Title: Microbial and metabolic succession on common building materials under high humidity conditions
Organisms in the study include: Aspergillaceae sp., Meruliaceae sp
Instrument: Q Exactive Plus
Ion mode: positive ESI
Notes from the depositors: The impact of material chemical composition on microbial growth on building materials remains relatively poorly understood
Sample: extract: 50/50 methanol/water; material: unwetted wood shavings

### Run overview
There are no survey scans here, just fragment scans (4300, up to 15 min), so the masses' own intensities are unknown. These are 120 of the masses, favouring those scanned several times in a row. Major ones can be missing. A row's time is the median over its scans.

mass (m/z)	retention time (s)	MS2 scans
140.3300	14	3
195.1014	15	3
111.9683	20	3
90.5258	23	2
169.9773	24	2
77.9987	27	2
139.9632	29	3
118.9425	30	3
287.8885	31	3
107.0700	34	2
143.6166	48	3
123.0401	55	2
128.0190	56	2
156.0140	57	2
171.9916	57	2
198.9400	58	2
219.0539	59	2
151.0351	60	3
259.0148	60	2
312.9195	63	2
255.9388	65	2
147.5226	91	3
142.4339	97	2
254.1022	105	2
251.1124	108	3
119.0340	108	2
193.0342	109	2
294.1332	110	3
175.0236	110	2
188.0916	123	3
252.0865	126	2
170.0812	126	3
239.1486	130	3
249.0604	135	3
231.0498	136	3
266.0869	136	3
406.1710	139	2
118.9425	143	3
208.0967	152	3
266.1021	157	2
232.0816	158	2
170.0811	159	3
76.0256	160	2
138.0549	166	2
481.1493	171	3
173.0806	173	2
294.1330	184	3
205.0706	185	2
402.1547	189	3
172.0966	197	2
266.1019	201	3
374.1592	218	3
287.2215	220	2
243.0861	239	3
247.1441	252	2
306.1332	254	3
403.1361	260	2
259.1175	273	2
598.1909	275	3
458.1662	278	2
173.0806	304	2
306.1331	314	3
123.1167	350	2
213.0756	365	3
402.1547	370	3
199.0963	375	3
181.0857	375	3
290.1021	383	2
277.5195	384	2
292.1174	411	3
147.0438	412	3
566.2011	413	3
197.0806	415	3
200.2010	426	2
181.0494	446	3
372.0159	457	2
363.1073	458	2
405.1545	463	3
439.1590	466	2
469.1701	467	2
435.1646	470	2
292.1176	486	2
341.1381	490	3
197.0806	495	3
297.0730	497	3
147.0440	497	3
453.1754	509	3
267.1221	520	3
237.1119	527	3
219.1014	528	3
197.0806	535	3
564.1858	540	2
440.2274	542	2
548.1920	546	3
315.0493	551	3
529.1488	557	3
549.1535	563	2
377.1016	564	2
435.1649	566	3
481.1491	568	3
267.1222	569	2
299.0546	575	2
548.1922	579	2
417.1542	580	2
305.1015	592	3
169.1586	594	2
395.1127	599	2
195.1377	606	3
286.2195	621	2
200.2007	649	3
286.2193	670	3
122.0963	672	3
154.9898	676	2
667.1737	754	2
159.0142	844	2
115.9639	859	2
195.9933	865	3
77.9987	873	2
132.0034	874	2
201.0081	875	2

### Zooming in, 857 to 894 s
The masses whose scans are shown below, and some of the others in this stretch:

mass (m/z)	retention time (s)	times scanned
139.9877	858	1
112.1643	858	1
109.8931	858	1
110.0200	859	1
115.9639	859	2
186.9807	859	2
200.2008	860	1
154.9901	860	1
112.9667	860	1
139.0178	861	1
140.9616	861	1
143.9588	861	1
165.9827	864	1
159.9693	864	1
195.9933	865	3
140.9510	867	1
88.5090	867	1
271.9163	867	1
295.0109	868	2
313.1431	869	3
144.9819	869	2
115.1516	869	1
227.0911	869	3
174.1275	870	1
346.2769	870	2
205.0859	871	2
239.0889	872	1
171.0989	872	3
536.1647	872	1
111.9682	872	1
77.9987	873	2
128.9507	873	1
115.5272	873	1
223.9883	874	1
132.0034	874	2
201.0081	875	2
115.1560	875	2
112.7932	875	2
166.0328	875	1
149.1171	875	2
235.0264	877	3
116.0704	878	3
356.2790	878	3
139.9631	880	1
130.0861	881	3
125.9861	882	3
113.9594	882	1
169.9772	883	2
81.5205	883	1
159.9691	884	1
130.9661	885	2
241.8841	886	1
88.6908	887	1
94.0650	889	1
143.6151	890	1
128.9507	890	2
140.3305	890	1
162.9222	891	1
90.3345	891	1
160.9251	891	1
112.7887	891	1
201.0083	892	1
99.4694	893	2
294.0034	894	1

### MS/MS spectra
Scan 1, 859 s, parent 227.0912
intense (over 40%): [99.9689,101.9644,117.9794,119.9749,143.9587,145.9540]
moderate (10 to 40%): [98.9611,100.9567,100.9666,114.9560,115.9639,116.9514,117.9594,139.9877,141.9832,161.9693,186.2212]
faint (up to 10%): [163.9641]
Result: C11H15O5+; most likely C11H14O5 as [M+H]+. No structure assigned. Some main peaks are unassigned, so the spectrum may be mixed.

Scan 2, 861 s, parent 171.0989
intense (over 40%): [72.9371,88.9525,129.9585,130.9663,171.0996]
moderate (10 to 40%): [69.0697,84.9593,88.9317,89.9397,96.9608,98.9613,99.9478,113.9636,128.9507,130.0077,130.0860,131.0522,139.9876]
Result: Composition C7H16NaO3+; not identified further. Another ion of the same compound would help confirm this. Some main peaks are unassigned, so the spectrum may be mixed.

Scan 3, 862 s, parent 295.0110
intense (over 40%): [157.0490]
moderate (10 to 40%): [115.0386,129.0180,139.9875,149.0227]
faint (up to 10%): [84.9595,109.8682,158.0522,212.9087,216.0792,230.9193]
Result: Fragments with one fitting formula: 129.0180 C5H5O4+, 115.0386 C5H7O3+. Tentative formulas, best first: C9H11O9S+, score 0.26.

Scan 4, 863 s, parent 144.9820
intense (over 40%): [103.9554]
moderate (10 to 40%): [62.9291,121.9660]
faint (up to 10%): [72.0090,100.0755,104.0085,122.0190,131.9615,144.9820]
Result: Likely inorganic or metal-containing ion.

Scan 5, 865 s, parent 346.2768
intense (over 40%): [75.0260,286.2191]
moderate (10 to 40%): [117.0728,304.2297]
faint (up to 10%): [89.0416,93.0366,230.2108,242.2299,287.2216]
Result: Precursor loses C3H6 to 304.2297. Tentative formulas, best first: C19H40NO2S+, score 0.90. If right, neutral C19H39NO2S, [M+H]+. Assuming C19H40NO2S+: fragment formulas: 304.2297 C16H34NO2S+, 286.2191 C16H32NOS+, 117.0728 C6H13S+, 93.0366 C3H9OS+, 89.0416 C4H9S+, 75.0260 C3H7S+.

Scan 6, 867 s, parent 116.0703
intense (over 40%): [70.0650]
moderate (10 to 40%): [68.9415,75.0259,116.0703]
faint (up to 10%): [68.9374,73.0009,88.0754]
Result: Tentatively Proline, O=C(O)C1CCCN1 (C5H9NO2, [M+H]+). This spectrum alone may not be enough to confirm it.
Annotated peaks:
- 70.0650: C4H8N+ (CH2O2 lost)
- 88.0754: C4H10NO+ (CO lost)
- 116.0703: C5H10NO2+ (precursor)
Ranked candidates for C5H9NO2 [M+H]+:
- Proline, O=C(O)C1CCCN1: 0.53
- other: 0.47

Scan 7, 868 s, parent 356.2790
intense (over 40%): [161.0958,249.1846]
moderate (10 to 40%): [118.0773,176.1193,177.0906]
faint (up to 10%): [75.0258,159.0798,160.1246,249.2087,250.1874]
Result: Tentatively 1,4-bis(2-tert-butylperoxypropan-2-yl)benzene, CC(C)(C)OOC(C)(C)c1ccc(C(C)(C)OOC(C)(C)C)cc1 (C20H34O4, [M+NH4]+).
Annotated peaks:
- 118.0773: C9H10+•
- 161.0958: C11H13O+
- 176.1193: C12H16O+•
- 177.0906: C11H13O2+
Ranked candidates for C20H34O4 [M+NH4]+:
- 1,4-bis(2-tert-butylperoxypropan-2-yl)benzene, CC(C)(C)OOC(C)(C)c1ccc(C(C)(C)OOC(C)(C)C)cc1: 0.57
- other: 0.43

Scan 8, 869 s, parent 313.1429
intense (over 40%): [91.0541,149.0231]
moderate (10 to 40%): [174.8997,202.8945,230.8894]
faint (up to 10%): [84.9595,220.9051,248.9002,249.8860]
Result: [M+H]+ of C19H20O4; a weak lead is Benzyl butyl phthalate, CCCCOC(=O)c1ccccc1C(=O)OCc1ccccc1 or something close to it. Likely class: Benzene and substituted derivatives.
Annotated peaks:
- 91.0541: C7H7+
- 149.0231: C8H5O3+ (C11H16O lost)

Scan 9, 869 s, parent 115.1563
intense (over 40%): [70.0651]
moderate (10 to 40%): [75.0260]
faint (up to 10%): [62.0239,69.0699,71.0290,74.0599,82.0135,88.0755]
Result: Unassigned.

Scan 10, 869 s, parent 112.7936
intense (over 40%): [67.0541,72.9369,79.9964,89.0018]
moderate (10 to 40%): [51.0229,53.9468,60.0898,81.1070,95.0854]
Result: Not annotated.

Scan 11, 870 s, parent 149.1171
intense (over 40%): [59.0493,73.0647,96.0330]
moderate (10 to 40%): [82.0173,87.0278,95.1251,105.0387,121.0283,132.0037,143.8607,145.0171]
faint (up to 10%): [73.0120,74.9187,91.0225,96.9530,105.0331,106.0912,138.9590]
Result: C7H17O3+; most likely C7H16O3 as [M+H]+. No structure assigned.

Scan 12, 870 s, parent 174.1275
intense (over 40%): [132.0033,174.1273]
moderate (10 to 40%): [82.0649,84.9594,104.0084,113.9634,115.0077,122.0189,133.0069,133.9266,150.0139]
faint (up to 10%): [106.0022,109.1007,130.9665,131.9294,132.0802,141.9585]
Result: Best ion formula, uncertain: C12H16N+. This spectrum alone may not be enough to confirm it. Some main peaks are unassigned, so the spectrum may be mixed.

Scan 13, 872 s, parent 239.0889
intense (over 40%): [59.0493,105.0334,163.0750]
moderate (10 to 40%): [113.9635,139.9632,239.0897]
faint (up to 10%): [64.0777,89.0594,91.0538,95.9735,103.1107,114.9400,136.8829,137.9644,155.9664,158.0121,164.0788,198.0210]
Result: Tentatively Lactone G (AA-DEG), O=C1CCCCC(=O)OCCOCCO1 (C10H16O5, [M+Na]+). Another ion of the same compound would help confirm this.
Annotated peaks:
- 59.0493: C3H7O+ (C7H9NaO4 lost)
- 89.0594: C4H9O2+ (C6H7NaO3 lost)
- 91.0538: C7H7+
- 105.0334: C7H5O+
- 163.0750: C10H11O2+
- 239.0897: C10H16NaO5+ (precursor)

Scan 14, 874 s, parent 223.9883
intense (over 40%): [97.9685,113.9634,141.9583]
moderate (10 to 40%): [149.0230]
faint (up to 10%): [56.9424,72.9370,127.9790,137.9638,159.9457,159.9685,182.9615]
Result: Likely inorganic or metal-containing ion.

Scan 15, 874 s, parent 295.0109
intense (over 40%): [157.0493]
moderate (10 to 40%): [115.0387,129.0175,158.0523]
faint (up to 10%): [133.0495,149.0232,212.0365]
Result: Fragments with one fitting formula: 157.0493 C7H9O4+, 115.0387 C5H7O3+. Tentative formulas, best first: C9H11O9S+, score 0.31.

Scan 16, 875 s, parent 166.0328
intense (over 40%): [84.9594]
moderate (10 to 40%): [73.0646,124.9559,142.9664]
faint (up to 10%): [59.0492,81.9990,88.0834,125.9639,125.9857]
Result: Likely inorganic or metal-containing ion.

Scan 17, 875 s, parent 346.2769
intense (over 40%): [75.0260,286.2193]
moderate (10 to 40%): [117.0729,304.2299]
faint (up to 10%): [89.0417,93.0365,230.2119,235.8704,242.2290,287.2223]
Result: Precursor loses C3H6 to 304.2299. Tentative formulas, best first: C19H40NO2S+, score 0.24.

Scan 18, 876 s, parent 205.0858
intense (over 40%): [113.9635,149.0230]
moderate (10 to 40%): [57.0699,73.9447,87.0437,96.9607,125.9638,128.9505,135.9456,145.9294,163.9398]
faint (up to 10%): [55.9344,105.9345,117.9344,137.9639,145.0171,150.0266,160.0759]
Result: [M+H-H2O]+ of C12H14O4; a weak lead is Monobutyl phthalate, CCCCOC(=O)c1ccccc1C(=O)O or something close to it. Some main peaks are unassigned, so the spectrum may be mixed.

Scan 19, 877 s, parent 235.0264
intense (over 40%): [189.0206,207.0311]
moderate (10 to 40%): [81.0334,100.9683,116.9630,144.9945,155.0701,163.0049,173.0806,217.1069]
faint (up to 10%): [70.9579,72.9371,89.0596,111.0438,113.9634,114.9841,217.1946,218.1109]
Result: Probably not a sample metabolite as such: iron adduct ion, FeC7H15O5+.

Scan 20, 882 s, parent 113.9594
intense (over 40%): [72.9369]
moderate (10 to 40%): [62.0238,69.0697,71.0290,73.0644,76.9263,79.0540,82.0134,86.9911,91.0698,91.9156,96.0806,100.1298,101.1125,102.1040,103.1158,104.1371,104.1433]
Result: Unknown.

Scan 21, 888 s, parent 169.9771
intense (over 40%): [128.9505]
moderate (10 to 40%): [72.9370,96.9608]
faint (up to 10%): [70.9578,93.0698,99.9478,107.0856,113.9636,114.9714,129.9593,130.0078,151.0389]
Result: Probably not a sample metabolite as such: iron adduct ion, FeC4H6N2O2+.

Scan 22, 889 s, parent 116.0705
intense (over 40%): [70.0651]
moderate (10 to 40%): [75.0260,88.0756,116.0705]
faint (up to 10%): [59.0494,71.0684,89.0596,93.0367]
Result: [M+H]+ of C5H9NO2; a weak lead is Proline, O=C(O)C1CCCN1 or something close to it.
Annotated peaks:
- 59.0494: C3H7O+ (C2H3NO lost)
- 70.0651: C4H8N+ (CH2O2 lost)
- 88.0756: C4H10NO+ (CO lost)
- 89.0596: C4H9O2+ (HCN lost)
- 116.0705: C5H10NO2+ (precursor)
Ranked candidates for C5H9NO2 [M+H]+:
- Proline, O=C(O)C1CCCN1: 0.34
- other: 0.66

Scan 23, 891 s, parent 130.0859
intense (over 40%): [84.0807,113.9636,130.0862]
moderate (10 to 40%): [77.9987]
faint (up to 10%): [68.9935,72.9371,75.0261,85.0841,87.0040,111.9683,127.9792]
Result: C6H12NO2+; most likely C6H11NO2 as [M+H]+. No structure assigned.

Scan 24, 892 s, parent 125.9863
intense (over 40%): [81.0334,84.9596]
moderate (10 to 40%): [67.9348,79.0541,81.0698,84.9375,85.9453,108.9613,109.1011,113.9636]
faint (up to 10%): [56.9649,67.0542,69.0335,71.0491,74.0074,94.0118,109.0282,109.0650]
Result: Unknown.

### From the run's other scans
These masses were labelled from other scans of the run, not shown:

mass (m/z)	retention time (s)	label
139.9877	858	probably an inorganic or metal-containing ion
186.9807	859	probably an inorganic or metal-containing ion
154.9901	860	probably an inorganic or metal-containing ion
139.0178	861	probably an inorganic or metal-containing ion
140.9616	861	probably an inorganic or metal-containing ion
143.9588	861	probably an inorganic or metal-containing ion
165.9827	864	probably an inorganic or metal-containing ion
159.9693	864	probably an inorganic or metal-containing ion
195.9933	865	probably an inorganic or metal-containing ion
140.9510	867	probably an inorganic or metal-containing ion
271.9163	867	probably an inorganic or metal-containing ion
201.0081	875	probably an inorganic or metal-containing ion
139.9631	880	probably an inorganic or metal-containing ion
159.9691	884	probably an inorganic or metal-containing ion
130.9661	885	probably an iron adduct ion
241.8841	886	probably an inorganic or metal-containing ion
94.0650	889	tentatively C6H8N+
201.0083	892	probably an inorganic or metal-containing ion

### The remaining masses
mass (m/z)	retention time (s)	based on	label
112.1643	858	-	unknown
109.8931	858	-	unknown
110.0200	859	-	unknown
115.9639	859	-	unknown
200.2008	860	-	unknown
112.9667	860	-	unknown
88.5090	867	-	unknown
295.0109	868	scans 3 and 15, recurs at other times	unknown (perhaps background, or a peak's tail)
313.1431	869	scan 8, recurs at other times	tentatively Benzyl butyl phthalate or an isomer, C19H20O4 [M+H]+, usually a lab contaminant (perhaps background, or a peak's tail)
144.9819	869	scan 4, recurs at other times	probably an inorganic or metal-containing ion (perhaps background, or a peak's tail)
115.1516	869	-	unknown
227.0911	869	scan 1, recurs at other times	probably C11H14O5 [M+H]+ (the spectrum may be mixed) (perhaps background, or a peak's tail)
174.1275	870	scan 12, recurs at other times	tentatively C12H16N+ (the spectrum may be mixed) (perhaps background, or a peak's tail)
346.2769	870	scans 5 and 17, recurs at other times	unknown (perhaps background, or a peak's tail)
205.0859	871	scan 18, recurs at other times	tentatively Monobutyl phthalate or an isomer, C12H14O4 [M+H-H2O]+ (the spectrum may be mixed), usually a lab contaminant (perhaps background, or a peak's tail)
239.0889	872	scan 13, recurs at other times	tentatively Lactone G (AA-DEG), C10H16O5 [M+Na]+, usually a lab contaminant (perhaps background, or a peak's tail)
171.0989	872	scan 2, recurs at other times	probably C7H16NaO3+ (the spectrum may be mixed) (perhaps background, or a peak's tail)
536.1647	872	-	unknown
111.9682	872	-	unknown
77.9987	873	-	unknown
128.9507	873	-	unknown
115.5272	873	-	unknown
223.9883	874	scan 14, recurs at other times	probably an inorganic or metal-containing ion (perhaps background, or a peak's tail)
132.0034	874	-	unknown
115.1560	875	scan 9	unknown
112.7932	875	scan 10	unknown
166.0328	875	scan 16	probably an inorganic or metal-containing ion
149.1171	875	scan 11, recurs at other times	probably C7H16O3 [M+H]+ (perhaps background, or a peak's tail)
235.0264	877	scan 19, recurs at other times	probably an iron adduct ion (perhaps background, or a peak's tail)
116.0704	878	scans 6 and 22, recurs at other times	tentatively Proline, C5H9NO2 [M+H]+ (perhaps background, or a peak's tail)
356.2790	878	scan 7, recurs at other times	tentatively 1,4-bis(2-tert-butylperoxypropan-2-yl)benzene, C20H34O4 [M+NH4]+, usually a lab contaminant (perhaps background, or a peak's tail)
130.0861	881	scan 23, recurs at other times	probably C6H11NO2 [M+H]+ (perhaps background, or a peak's tail)
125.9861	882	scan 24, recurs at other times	unknown (perhaps background, or a peak's tail)
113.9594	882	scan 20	unknown
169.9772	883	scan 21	probably an iron adduct ion
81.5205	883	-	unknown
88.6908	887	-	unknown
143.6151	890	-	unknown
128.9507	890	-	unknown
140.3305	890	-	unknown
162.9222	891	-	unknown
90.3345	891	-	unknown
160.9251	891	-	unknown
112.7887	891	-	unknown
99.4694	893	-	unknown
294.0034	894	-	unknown